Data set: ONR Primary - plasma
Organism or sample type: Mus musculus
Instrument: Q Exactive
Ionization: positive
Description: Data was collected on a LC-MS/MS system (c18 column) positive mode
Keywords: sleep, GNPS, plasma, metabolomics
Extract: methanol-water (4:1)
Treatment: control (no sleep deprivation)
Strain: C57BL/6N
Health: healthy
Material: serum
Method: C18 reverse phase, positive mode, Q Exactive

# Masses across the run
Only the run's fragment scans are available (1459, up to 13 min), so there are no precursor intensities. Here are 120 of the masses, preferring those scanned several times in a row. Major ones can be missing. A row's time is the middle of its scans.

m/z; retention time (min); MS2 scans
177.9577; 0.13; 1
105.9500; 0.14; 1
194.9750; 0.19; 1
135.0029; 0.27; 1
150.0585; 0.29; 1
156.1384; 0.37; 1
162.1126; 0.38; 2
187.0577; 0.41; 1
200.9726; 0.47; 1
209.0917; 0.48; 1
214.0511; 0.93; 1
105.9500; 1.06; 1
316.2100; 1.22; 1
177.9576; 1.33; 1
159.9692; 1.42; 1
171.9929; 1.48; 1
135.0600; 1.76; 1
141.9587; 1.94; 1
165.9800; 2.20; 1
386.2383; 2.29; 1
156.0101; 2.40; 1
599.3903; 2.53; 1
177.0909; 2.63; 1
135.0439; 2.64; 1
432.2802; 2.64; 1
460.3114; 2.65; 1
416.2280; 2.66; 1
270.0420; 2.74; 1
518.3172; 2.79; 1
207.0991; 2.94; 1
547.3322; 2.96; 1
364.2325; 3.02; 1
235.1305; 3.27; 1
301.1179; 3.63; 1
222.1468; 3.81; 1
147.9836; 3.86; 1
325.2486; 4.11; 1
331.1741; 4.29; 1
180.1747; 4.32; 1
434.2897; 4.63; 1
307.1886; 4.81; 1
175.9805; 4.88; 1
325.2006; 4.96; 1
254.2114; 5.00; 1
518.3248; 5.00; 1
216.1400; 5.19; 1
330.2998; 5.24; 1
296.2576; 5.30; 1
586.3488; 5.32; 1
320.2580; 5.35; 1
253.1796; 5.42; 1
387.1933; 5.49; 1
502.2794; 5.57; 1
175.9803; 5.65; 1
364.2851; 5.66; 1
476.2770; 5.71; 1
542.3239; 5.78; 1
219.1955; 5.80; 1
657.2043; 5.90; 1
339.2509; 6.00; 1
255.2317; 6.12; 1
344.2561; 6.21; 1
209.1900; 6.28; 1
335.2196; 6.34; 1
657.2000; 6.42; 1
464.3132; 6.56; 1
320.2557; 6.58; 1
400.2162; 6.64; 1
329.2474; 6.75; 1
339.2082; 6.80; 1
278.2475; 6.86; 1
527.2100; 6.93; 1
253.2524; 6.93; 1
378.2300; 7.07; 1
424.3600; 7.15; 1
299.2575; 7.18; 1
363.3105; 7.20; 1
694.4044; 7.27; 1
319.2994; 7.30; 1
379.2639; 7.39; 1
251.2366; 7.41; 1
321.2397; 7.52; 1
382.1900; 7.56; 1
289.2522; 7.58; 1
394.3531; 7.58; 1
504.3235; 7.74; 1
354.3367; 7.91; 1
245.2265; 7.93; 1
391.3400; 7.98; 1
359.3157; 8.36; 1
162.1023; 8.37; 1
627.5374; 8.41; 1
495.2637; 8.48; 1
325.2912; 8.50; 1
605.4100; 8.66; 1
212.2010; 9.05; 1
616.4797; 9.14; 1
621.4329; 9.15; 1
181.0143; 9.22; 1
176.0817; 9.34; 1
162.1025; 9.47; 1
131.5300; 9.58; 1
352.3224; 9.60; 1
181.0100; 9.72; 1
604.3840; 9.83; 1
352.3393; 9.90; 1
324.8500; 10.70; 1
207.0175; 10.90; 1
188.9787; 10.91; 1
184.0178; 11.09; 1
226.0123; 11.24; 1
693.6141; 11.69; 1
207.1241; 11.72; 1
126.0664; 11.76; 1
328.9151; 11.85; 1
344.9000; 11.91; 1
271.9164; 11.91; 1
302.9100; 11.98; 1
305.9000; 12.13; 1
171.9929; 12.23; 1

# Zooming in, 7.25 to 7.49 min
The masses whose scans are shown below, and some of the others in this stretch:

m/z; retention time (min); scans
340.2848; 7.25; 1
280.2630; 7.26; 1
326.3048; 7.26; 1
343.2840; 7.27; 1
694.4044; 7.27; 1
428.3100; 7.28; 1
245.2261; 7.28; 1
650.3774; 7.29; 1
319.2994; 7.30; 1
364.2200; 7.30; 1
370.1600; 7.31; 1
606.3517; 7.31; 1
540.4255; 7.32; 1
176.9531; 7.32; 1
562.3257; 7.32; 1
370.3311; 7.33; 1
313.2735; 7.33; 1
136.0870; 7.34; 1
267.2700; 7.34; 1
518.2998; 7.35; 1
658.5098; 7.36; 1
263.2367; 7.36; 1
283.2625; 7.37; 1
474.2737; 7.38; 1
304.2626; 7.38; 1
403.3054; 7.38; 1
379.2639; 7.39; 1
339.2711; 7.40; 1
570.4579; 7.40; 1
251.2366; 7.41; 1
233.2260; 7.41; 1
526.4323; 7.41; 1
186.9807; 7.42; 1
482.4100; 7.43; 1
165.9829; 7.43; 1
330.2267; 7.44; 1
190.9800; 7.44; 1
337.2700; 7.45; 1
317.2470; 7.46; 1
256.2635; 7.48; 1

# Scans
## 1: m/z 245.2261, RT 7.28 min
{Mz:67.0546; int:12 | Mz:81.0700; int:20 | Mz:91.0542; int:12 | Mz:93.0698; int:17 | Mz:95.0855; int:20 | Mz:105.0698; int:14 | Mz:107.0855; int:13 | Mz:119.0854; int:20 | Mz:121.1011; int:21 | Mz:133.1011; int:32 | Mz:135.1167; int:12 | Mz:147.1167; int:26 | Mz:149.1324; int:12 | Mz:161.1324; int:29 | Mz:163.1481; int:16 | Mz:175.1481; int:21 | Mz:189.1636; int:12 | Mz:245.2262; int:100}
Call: Composition C18H29+; not identified further. Confidence 1.00.

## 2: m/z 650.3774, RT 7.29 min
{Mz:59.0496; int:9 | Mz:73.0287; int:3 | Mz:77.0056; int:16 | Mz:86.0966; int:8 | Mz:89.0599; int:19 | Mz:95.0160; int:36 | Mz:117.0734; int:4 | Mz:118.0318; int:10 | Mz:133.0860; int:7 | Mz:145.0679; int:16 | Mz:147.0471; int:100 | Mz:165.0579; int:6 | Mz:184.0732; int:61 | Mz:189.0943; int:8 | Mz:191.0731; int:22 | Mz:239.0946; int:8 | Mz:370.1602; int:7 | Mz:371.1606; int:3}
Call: By mass alone: 133.0860 C6H13O3+, 89.0599 C4H9O2+, 86.0966 C5H12N+, 59.0496 C3H7O+. No formula scored well. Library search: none.

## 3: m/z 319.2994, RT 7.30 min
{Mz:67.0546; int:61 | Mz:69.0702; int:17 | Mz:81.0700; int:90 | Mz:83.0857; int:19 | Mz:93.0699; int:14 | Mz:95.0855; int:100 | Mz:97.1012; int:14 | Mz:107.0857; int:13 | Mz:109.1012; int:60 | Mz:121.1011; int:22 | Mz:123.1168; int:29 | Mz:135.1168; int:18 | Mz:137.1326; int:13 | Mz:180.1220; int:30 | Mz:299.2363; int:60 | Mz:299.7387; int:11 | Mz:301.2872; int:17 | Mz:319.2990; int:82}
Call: Composition C22H39O+; not identified further. Confidence 1.00.

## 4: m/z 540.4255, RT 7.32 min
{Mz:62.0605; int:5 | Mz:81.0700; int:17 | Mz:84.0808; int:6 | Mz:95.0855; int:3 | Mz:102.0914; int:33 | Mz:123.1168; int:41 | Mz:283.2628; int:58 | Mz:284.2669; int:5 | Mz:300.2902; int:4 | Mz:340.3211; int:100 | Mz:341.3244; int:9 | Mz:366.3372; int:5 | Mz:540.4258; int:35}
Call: Composition C31H58NO6+; not identified further. Confidence 0.99.

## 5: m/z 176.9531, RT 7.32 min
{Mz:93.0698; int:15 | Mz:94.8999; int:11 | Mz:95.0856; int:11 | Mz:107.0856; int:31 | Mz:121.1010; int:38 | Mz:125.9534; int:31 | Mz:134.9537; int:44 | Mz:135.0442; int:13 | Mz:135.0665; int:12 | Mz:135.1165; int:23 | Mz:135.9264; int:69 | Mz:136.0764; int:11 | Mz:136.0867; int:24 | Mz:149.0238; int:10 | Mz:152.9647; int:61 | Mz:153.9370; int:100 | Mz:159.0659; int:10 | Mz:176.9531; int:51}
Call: No formula scored well. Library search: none.

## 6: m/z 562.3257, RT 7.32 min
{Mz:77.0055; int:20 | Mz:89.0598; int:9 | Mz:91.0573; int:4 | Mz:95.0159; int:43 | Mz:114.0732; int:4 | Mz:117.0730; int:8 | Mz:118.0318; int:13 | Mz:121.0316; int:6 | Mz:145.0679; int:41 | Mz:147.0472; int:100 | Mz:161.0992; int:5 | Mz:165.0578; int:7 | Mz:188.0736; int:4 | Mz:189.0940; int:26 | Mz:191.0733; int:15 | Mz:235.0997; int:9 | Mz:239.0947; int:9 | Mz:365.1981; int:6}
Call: By mass alone: 89.0598 C4H9O2+. Tentative formulas, best first: C24H52NO11S+ 0.13. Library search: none.

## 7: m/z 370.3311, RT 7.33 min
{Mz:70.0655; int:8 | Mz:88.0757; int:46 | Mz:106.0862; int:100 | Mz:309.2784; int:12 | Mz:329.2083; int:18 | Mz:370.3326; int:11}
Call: Tentative: FA 18:1 amide of diethanolamine (C22H43NO3, [M+H]+).

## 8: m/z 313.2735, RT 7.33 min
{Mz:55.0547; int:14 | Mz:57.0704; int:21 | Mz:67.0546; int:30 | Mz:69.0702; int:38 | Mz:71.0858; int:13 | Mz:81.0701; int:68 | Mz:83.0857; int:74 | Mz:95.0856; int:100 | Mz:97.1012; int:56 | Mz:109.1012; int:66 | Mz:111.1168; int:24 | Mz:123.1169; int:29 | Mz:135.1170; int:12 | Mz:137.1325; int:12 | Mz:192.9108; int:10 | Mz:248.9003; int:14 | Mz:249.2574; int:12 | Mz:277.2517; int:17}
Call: Likely formula C19H36O3 ([M+H]+, ion C19H37O3+). Confidence 0.81. Class: Fatty Acyls.

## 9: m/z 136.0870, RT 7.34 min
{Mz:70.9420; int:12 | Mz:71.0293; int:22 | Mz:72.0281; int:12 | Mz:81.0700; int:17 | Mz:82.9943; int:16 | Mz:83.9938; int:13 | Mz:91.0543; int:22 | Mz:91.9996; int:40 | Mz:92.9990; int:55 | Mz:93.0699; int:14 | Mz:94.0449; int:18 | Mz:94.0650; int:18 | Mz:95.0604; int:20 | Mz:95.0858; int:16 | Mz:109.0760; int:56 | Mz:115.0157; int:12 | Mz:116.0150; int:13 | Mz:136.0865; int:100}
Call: Mass differences fit HCN to 109.0760. Best ion formula, uncertain: C7H10N3+.

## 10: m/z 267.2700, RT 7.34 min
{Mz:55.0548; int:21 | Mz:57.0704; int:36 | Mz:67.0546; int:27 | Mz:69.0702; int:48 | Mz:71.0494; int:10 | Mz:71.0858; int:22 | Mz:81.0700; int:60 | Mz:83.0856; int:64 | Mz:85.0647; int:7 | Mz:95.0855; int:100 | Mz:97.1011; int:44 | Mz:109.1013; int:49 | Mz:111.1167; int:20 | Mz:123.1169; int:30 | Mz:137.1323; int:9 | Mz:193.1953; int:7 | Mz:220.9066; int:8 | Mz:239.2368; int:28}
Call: Composition C18H35O+; not identified further. Confidence 1.00.

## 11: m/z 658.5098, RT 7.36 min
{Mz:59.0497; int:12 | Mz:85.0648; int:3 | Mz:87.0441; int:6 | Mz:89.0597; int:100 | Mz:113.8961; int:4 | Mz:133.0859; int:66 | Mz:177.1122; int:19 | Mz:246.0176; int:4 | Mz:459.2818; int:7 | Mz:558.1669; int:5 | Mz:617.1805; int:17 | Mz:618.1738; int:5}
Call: Likely formula C33H68O11 ([M+NH4]+, ion C33H72NO11+). Confidence 0.77. Class: Organooxygen compounds.
Chance of each structure for C33H68O11 [M+NH4]+:
C13-Alcohol-10-ethoxylate, CCCCCCCCCCCCCOCCOCCOCCOCCOCCOCCOCCOCCOCCOCCO: 0.23
CCCCCCCCCCCC(C)OCCOCCOCCOCCOCCOCCOCCOCCOCCOCCO: 0.20
CC(C)CCCCCCCCCCOCCOCCOCCOCCOCCOCCOCCOCCOCCOCCO: 0.05
none of these: 0.52

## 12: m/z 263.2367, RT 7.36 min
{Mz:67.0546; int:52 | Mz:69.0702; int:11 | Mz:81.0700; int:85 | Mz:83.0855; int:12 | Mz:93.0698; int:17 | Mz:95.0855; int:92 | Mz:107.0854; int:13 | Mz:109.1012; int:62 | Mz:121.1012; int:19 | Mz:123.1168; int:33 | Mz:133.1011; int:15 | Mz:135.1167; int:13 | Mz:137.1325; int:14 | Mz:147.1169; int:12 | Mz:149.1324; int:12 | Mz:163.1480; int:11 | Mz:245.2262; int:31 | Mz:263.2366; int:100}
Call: Composition C18H31O+; not identified further. Confidence 1.00. Class: Fatty Acyls.

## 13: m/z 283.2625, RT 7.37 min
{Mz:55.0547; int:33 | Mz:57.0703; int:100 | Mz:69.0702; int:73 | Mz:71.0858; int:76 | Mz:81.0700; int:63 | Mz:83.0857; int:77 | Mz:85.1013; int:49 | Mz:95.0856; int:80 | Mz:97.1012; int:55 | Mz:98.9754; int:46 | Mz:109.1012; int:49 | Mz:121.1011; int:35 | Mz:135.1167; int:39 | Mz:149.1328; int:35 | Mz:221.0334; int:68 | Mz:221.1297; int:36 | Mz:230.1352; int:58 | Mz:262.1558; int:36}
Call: Composition C18H35O2+; not identified further. Possibly formed in the source. Confidence 0.99.

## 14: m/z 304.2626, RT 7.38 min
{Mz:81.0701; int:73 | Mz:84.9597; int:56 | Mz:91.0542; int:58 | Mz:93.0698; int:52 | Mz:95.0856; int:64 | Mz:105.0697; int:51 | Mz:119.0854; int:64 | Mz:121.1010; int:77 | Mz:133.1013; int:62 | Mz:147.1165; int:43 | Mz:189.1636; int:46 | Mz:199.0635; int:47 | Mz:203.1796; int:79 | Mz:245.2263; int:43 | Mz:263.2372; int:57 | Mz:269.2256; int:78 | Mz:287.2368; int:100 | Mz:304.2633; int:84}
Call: Mass differences fit NH3 to 287.2368, H2O + NH3 to 269.2256. Best ion formula, uncertain: C20H34NO+. Confidence 0.89.

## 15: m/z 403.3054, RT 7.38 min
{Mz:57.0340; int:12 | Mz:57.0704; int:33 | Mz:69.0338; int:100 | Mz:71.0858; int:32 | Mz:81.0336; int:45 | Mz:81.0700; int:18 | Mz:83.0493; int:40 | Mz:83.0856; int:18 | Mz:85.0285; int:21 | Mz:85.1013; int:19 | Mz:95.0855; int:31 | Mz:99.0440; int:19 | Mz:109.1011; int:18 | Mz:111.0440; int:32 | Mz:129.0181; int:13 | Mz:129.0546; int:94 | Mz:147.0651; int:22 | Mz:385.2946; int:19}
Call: Mass differences fit H2O to 385.2946. Tentatively Span 40, CCCCCCCCCCCCCCCC(=O)OCC(O)C1OCC(O)C1O or a related isomer (C22H42O6, [M+H]+). Confidence 0.66.

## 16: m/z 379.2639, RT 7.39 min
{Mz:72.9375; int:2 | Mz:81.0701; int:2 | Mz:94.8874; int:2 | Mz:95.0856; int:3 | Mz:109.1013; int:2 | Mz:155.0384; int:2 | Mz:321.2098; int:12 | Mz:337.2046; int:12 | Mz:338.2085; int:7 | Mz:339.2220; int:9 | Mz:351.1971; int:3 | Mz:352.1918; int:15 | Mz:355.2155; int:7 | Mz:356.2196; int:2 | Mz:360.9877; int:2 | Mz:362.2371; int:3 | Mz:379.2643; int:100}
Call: Mass differences fit NH3 to 362.2371. By mass alone: 109.1013 C8H13+, 95.0856 C7H11+, 81.0701 C6H9+. No formula scored well. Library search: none.

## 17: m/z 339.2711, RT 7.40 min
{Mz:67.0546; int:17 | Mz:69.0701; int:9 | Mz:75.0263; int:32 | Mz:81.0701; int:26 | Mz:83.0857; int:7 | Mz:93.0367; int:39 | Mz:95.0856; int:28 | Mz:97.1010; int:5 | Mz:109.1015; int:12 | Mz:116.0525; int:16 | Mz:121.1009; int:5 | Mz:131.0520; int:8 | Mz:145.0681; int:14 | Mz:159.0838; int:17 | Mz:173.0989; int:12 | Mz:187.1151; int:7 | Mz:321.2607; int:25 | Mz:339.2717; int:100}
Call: Precursor ion composition C21H39OS+; no structure assigned.

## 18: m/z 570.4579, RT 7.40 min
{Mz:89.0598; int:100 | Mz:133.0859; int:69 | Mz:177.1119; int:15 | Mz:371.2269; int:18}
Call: Likely formula C29H60O9 ([M+NH4]+, ion C29H64NO9+). Confidence 0.96. Class: Organooxygen compounds.
Chance of each structure for C29H60O9 [M+NH4]+:
CCCCCCCCCCCC(C)OCCOCCOCCOCCOCCOCCOCCOCCO: 0.26
CCCCCCCCCCCCCOCCOCCOCCOCCOCCOCCOCCOCCO: 0.14
CCCCCCCCCCC(CC)OCCOCCOCCOCCOCCOCCOCCOCCO (in silico): 0.04
CCCCCCC(CCCCCC)OCCOCCOCCOCCOCCOCCOCCOCCO (in silico): 0.03
none of these: 0.53

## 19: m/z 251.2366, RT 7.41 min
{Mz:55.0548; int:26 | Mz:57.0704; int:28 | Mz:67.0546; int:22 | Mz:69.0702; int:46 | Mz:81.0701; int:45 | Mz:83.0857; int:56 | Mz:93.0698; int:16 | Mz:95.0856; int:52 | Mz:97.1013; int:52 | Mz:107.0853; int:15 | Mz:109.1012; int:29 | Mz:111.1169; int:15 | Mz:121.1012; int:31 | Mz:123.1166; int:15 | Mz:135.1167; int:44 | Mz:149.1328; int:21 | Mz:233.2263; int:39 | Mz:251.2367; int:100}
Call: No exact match. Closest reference: FA 18:1 ([M+H-H2O]+ 265.2526), shifted by -14.0157 (-CH2). Ion formula C17H31O+.

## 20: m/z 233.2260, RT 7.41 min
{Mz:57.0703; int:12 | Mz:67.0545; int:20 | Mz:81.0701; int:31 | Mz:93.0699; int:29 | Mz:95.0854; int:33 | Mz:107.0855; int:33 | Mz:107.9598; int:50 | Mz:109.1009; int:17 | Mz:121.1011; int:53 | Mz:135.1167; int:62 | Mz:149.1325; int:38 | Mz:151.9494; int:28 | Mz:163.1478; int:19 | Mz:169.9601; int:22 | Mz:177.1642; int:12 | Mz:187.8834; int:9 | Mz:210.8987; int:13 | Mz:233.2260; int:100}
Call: Composition C17H29+; not identified further. Confidence 1.00.
Chance of each structure for C17H30O [M+H-H2O]+:
heptadeca-7,9,12-trien-6-ol, CCCCC=CCC=CC=CC(O)CCCCC: 0.10
C=CCCCCCC(O)C=CC=CCCCCC (in silico): 0.04
none of these: 0.86

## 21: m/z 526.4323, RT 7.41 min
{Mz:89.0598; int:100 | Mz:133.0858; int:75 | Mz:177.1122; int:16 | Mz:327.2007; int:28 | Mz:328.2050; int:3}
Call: Likely formula C27H56O8 ([M+NH4]+, ion C27H60NO8+). Confidence 0.99.
Chance of each structure for C27H56O8 [M+NH4]+:
CCCCCCCCCCCCCOCCOCCOCCOCCOCCOCCOCCO: 0.19
CCCCCCCCCCCC(C)OCCOCCOCCOCCOCCOCCOCCO (in silico): 0.10
none of these: 0.71

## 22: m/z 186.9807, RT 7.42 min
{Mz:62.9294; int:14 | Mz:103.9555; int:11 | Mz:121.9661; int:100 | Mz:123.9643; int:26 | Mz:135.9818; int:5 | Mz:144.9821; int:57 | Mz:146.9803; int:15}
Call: Reads as inorganic or metal-containing ion. Confidence 0.80.

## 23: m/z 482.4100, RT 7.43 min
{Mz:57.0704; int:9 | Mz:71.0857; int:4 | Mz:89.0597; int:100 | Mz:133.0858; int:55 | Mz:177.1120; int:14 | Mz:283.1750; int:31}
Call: By mass alone: 133.0858 C6H13O3+, 89.0597 C4H9O2+, 57.0704 C4H9+. No formula scored well. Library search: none.

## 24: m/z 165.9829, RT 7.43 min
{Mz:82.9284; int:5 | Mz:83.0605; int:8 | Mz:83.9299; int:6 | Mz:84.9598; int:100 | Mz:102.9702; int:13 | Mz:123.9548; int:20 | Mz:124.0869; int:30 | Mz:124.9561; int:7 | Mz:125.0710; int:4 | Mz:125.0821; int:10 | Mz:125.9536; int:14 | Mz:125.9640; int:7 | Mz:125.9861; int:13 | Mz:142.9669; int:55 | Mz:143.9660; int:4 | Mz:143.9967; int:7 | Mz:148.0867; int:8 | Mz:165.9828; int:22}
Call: No formula scored well. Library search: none.

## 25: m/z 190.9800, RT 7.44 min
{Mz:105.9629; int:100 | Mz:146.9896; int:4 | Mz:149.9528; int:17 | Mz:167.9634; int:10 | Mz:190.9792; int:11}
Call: Reads as inorganic or metal-containing ion. Confidence 0.80.

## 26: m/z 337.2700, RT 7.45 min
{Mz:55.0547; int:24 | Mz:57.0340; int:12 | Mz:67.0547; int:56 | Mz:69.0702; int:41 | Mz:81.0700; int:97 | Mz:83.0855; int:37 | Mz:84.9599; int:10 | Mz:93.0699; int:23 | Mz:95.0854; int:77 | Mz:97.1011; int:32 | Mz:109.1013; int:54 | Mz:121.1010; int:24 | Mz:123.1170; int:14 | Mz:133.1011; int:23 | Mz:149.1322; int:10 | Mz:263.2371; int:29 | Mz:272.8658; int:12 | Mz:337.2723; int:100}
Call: By mass alone: 109.1013 C8H13+, 95.0854 C7H11+, 81.0700 C6H9+, 69.0702 C5H9+, 67.0547 C5H7+. No formula scored well. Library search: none.

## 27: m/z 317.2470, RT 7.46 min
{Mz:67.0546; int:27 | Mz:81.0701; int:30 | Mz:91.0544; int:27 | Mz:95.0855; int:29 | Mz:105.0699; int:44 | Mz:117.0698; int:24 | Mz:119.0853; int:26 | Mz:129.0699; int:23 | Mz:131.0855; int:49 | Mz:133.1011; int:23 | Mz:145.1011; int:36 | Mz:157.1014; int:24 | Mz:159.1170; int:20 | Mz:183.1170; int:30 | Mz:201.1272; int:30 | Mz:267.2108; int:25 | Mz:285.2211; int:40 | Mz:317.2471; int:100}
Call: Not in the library, but it fragments like 6-pentadeca-1,3,6,9-tetraenyloxan-2-one (CCCCCC=CCC=CCC=CC=CC1CCCC(=O)O1) offset by +14.0157 = +CH2. Likely C21H32O2, observed as [M+H]+. Reads as one more CH2 (methylated form or homolog). The formula is firmer than the structure.

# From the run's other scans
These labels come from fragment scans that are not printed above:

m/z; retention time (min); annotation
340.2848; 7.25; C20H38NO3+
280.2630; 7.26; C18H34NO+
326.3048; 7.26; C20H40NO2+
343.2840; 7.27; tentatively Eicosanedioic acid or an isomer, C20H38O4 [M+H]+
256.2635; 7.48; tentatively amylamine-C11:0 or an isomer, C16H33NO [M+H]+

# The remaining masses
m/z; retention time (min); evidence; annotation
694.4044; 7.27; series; likely a PEG-type polymer or detergent, one of a series 44.026 Da apart in neutral mass
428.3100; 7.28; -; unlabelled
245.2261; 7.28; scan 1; C18H29+
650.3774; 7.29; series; likely a PEG-type polymer or detergent, one of a series 44.026 Da apart in neutral mass
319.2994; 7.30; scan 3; C22H39O+
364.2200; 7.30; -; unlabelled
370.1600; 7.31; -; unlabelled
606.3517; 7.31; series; likely a PEG-type polymer or detergent, one of a series 44.026 Da apart in neutral mass
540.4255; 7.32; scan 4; C31H58NO6+
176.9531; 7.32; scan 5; unlabelled
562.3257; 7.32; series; likely a PEG-type polymer or detergent, one of a series 44.026 Da apart in neutral mass
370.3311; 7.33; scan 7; tentatively FA 18:1 amide of diethanolamine or an isomer, C22H43NO3 [M+H]+, usually a lab contaminant
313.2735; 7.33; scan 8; probably C19H36O3 [M+H]+
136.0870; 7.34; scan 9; tentatively C7H10N3+
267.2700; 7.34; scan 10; C18H35O+
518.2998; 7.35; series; likely a PEG-type polymer or detergent, one of a series 44.026 Da apart in neutral mass
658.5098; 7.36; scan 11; probably C33H68O11 [M+NH4]+
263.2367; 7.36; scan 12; C18H31O+
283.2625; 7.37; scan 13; C18H35O2+
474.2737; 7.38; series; likely a PEG-type polymer or detergent, one of a series 44.026 Da apart in neutral mass
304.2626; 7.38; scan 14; tentatively C20H34NO+
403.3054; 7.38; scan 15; tentatively Span 40 or an isomer, C22H42O6 [M+H]+, usually a lab contaminant
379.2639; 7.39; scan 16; unlabelled
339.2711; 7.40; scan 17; C21H39OS+
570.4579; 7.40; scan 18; probably C29H60O9 [M+NH4]+
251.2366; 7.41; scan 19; C17H31O+
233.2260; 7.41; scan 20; C17H29+
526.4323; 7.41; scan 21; probably C27H56O8 [M+NH4]+
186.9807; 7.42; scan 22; probably an inorganic or metal-containing ion
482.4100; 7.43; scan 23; unlabelled
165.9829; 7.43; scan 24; unlabelled
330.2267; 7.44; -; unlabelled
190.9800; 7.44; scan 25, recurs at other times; probably an inorganic or metal-containing ion (perhaps background, or a peak's tail)
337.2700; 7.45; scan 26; unlabelled
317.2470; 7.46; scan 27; probably C21H32O2 [M+H]+